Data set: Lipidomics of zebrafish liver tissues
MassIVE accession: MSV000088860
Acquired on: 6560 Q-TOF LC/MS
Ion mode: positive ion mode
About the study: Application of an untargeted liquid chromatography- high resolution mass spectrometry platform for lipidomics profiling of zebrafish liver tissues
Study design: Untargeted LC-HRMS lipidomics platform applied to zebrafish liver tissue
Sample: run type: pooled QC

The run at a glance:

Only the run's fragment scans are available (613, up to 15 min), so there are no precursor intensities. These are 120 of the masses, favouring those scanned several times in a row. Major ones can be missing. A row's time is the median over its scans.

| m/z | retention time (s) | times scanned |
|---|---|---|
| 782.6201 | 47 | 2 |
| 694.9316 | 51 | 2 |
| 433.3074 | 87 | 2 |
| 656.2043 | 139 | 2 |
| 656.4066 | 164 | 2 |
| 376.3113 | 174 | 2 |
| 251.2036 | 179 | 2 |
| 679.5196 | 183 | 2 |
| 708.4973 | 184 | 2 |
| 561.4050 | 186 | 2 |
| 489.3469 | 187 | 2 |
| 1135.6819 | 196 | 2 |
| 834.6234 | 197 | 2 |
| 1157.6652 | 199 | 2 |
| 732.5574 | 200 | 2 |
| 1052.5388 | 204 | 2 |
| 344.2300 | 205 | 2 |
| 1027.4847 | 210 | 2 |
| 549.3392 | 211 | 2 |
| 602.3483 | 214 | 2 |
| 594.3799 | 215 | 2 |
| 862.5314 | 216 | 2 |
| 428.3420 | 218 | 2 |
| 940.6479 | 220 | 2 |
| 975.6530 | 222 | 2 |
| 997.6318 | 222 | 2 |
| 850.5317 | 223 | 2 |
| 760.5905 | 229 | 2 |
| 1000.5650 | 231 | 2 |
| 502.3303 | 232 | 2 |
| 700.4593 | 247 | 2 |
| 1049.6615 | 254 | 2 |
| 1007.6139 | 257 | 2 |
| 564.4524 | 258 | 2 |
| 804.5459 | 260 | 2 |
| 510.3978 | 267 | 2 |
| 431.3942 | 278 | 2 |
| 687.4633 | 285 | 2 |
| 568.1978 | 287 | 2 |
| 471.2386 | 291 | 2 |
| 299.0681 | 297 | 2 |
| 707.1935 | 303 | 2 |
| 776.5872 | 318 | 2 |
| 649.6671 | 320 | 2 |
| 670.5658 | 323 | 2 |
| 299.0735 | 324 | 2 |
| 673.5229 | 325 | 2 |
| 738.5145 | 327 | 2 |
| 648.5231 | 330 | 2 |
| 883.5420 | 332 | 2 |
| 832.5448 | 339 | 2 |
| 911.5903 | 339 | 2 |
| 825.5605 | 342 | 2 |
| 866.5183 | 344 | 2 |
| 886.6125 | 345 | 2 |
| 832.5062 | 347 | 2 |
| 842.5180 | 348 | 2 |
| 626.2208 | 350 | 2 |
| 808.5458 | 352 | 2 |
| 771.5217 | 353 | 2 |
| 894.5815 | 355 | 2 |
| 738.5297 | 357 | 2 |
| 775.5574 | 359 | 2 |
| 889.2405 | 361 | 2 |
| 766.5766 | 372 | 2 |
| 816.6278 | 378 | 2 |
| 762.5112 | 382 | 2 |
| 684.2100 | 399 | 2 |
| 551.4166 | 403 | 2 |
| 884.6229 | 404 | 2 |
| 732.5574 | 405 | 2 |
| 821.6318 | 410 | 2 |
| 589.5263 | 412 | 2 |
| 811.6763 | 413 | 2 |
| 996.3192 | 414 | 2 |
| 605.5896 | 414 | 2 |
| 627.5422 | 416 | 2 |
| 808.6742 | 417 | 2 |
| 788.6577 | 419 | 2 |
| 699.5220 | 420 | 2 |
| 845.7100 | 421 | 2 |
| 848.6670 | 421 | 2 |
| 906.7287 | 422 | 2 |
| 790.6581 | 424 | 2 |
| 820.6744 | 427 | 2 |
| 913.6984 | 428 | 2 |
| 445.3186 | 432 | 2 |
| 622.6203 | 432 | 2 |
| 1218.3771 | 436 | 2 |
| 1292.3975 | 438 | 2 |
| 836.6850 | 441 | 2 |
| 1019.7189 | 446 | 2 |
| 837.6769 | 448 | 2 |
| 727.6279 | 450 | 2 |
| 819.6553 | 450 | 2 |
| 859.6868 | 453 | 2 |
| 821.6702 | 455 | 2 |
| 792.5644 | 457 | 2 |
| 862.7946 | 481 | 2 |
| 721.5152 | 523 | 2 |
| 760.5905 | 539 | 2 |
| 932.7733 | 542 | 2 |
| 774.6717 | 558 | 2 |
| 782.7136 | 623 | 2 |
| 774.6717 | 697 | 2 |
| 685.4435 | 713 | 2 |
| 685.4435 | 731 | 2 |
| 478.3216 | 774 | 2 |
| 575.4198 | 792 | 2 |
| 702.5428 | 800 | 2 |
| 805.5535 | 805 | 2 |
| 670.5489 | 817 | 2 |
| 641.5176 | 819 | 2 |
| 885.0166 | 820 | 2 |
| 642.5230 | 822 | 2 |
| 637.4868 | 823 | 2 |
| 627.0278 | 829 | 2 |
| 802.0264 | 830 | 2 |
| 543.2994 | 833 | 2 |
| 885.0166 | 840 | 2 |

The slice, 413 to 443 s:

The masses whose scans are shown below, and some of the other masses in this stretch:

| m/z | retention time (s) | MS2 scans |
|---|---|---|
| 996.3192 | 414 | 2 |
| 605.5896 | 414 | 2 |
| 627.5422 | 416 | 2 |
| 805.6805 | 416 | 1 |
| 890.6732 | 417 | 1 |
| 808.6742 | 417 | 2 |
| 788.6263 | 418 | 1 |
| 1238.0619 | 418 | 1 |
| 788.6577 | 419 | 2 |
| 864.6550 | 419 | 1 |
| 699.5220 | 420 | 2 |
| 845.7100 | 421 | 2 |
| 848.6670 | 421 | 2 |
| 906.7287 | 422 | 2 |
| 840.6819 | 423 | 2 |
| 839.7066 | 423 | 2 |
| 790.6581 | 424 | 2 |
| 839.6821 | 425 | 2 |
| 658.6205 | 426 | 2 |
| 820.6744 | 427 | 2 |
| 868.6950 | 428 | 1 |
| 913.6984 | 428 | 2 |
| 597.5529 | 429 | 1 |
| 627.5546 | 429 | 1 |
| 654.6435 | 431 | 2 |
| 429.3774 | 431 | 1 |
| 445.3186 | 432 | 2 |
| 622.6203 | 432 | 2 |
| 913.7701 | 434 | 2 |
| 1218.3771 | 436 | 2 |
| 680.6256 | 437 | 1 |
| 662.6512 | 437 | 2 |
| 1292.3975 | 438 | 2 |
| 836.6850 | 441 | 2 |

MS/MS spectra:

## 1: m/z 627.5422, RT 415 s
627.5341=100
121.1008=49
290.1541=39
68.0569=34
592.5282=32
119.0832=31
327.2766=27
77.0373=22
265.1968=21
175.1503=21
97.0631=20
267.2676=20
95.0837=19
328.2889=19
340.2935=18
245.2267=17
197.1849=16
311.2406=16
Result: Tentative composition C41H71O4+. This scan alone may not settle the call.

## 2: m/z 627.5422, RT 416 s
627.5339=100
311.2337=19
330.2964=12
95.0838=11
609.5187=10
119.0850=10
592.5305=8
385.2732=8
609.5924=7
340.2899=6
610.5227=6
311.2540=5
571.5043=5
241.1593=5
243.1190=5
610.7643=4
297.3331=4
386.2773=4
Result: Tentative composition C41H71O4+. This scan alone may not settle the call.

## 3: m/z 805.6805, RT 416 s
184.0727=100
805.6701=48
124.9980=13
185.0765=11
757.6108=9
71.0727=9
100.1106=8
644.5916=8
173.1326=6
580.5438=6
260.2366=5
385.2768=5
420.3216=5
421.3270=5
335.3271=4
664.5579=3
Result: Assigned product ions: 260.2366 C18H30N+, 184.0727 C5H15NO4P+, 173.1326 C13H17+, 124.9980 C4HN2O3+. Tentative composition C45H94N2O7P+.

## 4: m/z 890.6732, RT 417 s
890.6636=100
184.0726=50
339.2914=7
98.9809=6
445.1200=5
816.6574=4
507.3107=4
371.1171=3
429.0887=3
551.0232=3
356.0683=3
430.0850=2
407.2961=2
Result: Lipid: PC 44:6 (C52H92NO8P, [M+H]+).

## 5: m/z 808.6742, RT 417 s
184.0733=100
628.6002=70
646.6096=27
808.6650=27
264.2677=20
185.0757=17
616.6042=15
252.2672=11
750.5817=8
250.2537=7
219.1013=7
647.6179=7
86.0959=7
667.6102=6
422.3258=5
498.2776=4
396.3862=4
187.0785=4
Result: Precursor loses C6H12O6 to 628.6002. By mass alone: 86.0959 C5H12N+. Formula: undetermined. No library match.

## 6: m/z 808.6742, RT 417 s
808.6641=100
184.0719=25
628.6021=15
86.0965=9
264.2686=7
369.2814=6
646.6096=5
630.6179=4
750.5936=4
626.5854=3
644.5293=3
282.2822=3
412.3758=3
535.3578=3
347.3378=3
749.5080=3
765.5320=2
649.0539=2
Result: Precursor loses C6H12O6 to 628.6021. By mass alone: 86.0965 C5H12N+. Formula: undetermined. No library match.

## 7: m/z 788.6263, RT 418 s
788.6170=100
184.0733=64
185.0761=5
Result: Level 3: PC 36:1 | C44H86NO8P | [M+H]+. Sum composition; the individual chains are not resolved.

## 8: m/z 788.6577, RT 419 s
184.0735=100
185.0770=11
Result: C45H91NO7P+; most likely C45H90NO7P as [M+H]+. No structure assigned.

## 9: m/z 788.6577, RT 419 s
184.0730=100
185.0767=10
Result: Lipid: PC O-37:1 (C45H90NO7P, [M+H]+). Sum composition; the individual chains are not resolved.

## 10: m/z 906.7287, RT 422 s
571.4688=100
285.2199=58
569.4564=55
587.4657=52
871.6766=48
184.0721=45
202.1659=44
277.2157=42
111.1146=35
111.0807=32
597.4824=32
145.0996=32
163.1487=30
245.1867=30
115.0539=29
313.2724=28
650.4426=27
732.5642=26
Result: By mass alone: 163.1487 C12H19+, 115.0539 C9H7+, 111.0807 C7H11O+. Formula: undetermined. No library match.

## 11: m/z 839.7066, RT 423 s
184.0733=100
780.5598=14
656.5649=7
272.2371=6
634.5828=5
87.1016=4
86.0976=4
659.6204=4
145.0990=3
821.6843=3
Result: Fragments: 272.2371 C19H30N+, 184.0733 C5H15NO4P+. C49H96N2O6P+; most likely C49H95N2O6P as [M+H]+. No structure assigned.

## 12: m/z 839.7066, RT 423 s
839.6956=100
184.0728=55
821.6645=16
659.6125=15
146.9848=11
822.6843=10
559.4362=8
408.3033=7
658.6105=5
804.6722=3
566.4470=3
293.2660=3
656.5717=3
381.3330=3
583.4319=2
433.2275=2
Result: Assigned product ions: 658.6105 C43H80NO3+, 184.0728 C5H15NO4P+, 146.9848 C4H4O4P+. A weak lead: SM 44:3;O2, C49H95N2O6P, [M+H]+.

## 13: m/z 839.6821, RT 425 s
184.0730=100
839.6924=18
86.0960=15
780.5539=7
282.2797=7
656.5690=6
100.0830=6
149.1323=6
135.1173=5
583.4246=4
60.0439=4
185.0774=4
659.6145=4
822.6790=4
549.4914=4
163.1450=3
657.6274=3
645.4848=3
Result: By mass alone: 149.1323 C11H17+, 86.0960 C5H12N+. Formula: undetermined. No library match.

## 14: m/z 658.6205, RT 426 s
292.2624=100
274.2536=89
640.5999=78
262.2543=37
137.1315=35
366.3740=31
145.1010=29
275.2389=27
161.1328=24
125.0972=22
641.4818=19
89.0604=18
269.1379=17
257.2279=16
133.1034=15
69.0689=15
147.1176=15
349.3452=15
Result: Assigned product ions: 640.5999 C43H78NO2+, 292.2624 C19H34NO+, 274.2536 C19H32N+. A weak lead: Cer 43:4;O2, C43H79NO3, [M+H]+.

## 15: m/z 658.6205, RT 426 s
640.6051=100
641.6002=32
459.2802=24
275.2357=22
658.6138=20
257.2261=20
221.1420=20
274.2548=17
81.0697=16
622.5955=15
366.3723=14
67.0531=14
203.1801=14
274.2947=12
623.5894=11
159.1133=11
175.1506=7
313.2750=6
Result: Precursor loses H2O to 640.6051, 2 H2O to 622.5955. Assigned ions: 640.6051 C43H78NO2+, 275.2357 C19H31O+, 257.2261 C19H29+, 81.0697 C6H9+. A weak lead: Cer 43:4;O2, C43H79NO3, [M+H]+.

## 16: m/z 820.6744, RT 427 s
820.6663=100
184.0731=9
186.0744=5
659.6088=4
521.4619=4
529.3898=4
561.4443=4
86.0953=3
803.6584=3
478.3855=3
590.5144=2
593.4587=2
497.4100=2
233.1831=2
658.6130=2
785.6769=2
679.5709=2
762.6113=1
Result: Precursor loses C6H10O5 to 658.6130. By mass alone: 86.0953 C5H12N+. Formula: undetermined. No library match.

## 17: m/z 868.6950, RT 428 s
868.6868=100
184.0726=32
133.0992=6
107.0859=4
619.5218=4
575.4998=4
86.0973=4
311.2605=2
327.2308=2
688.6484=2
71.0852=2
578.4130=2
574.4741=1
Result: By mass alone: 107.0859 C8H11+, 86.0973 C5H12N+, 71.0852 C5H11+. Formula: undetermined. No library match.

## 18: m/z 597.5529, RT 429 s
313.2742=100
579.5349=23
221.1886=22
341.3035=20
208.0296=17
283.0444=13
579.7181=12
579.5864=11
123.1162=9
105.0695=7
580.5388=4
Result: Precursor loses H2O to 579.5349. Fragment formulas: 579.5349 C37H71O4+, 313.2742 C19H37O3+. Tentative composition C37H73O5+. Likely class: Glycerolipids.

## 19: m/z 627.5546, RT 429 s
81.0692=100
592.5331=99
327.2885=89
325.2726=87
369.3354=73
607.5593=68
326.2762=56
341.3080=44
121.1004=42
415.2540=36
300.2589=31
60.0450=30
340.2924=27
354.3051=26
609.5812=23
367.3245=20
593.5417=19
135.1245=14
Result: By mass alone: 121.1004 C9H13+, 81.0692 C6H9+, 60.0450 C2H6NO+. Formula: undetermined. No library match.

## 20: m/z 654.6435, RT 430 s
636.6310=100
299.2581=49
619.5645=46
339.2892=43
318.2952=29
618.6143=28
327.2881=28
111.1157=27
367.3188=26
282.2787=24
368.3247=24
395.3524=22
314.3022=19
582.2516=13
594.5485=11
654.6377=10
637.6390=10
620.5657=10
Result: Fragment formulas: 636.6310 C41H82NO3+, 618.6143 C41H80NO2+, 339.2892 C21H39O3+, 327.2881 C20H39O3+, 299.2581 C18H35O3+, 111.1157 C8H15+. Composition C41H84NO4+; not identified further.

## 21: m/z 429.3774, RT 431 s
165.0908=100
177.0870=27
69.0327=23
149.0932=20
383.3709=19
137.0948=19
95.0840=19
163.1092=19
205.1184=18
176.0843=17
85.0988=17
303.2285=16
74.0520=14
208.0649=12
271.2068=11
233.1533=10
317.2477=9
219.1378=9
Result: Tentative composition C29H49O2+. This scan alone may not settle the call.

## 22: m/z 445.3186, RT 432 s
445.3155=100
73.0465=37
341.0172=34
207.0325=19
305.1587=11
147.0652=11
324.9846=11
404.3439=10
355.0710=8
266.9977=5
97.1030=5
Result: Likely siloxane background ion.

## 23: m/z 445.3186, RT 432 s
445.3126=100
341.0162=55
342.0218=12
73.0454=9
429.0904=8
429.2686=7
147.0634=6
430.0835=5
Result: Likely siloxane background ion.

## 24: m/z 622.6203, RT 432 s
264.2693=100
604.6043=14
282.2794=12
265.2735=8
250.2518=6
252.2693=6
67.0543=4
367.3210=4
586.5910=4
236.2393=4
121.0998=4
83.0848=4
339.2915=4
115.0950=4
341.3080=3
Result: Fragment formulas: 604.6043 C40H78NO2+, 282.2794 C18H36NO+, 264.2693 C18H34N+, 252.2693 C17H34N+, 250.2518 C17H32N+, 67.0543 C5H7+. Fragments are those of a ceramide. Mass fits Cer 18:1;O2/22:0, C40H79NO3, as [M+H]+.

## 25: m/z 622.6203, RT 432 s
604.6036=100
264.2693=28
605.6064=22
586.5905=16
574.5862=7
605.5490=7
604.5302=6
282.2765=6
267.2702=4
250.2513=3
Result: Fragments: 604.6036 C40H78NO2+, 264.2693 C18H34N+. C40H80NO3+; most likely C40H79NO3 as [M+H]+. No structure assigned. Likely class: Sphingolipids.

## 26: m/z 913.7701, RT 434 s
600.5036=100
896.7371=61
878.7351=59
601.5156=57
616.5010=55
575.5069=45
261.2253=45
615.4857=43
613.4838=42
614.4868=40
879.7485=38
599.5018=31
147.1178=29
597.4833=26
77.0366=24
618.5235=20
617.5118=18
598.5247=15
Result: Peaks explained: 613.4838 C39H65O5+, 601.5156 C39H69O4+, 599.5018 C39H67O4+. Tentative composition C61H101O5+.

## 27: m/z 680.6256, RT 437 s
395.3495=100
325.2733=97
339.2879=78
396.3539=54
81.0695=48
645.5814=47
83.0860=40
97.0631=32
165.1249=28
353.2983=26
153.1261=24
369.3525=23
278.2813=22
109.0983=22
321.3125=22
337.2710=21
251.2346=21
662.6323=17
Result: Fragment formulas: 395.3495 C25H47O3+, 339.2879 C21H39O3+, 325.2733 C20H37O3+. DG 39:2, C42H78O5, [M+NH4]+; diacylglycerol by its class-specific fragments.

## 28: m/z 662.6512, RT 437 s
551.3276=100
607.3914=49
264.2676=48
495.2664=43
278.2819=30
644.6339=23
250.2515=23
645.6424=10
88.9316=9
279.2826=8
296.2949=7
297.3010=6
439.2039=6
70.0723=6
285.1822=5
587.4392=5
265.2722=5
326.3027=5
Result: Assigned product ions: 644.6339 C43H82NO2+, 296.2949 C19H38NO+, 264.2676 C18H34N+, 250.2515 C17H32N+. Lipid: Cer 43:2;O2 (C43H83NO3, [M+H]+).

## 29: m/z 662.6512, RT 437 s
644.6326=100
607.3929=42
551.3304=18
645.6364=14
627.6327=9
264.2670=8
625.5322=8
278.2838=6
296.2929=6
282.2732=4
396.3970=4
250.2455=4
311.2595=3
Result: Fragments: 644.6326 C43H82NO2+, 296.2929 C19H38NO+, 278.2838 C19H36N+, 264.2670 C18H34N+. C43H84NO3+; most likely C43H83NO3 as [M+H]+. No structure assigned.

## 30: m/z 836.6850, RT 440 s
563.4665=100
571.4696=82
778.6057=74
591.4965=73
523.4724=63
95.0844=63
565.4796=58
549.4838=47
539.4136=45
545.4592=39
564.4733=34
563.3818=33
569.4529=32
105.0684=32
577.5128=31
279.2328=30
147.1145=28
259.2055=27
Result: Assigned ions: 571.4696 C37H63O4+, 563.4665 C35H63O5+. Tentative composition C53H90NO6+. Likely class: Glycerolipids.

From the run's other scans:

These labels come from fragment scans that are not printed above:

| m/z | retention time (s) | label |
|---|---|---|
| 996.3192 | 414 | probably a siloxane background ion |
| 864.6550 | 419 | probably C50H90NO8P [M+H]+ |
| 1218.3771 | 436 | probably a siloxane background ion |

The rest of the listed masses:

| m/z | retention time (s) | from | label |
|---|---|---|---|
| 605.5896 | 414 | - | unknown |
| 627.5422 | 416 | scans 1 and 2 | tentatively C41H71O4+ |
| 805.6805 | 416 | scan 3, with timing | probably [M+NH4]+ of the molecule that gives 788.6577 (PC O-37:1) |
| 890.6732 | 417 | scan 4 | PC 44:6, C52H92NO8P [M+H]+ |
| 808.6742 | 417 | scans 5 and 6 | unknown |
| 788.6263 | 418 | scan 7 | PC 36:1, C44H86NO8P [M+H]+ |
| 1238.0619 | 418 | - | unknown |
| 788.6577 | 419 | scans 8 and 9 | PC O-37:1, C45H90NO7P [M+H]+ |
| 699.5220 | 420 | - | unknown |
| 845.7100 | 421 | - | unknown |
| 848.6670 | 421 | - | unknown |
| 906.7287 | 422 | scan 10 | unknown |
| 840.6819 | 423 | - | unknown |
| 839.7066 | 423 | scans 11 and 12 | tentatively SM 44:3;O2, C49H95N2O6P [M+H]+ |
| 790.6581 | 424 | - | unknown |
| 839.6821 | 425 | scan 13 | unknown |
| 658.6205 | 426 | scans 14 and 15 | tentatively Cer 43:4;O2, C43H79NO3 [M+H]+ |
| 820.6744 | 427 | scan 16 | unknown |
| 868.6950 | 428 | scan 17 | unknown |
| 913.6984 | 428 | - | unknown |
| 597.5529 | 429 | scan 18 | tentatively C37H73O5+ |
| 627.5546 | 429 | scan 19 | unknown |
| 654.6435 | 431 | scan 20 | C41H84NO4+ |
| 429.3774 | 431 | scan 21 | tentatively C29H49O2+ |
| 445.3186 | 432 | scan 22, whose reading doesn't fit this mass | unknown |
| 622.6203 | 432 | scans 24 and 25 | Cer 18:1;O2/22:0, C40H79NO3 [M+H]+ |
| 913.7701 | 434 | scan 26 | tentatively C61H101O5+ |
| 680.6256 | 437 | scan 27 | DG 39:2, C42H78O5 [M+NH4]+ |
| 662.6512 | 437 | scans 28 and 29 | Cer 43:2;O2, C43H83NO3 [M+H]+ |
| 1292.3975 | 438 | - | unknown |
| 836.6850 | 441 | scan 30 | tentatively C53H90NO6+ |

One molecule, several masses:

- At 419 s, 2 masses probably come from one molecule, PC O-37:1 (C45H90NO7P): 788.6577 [M+H]+ and 805.6805 [M+NH4]+.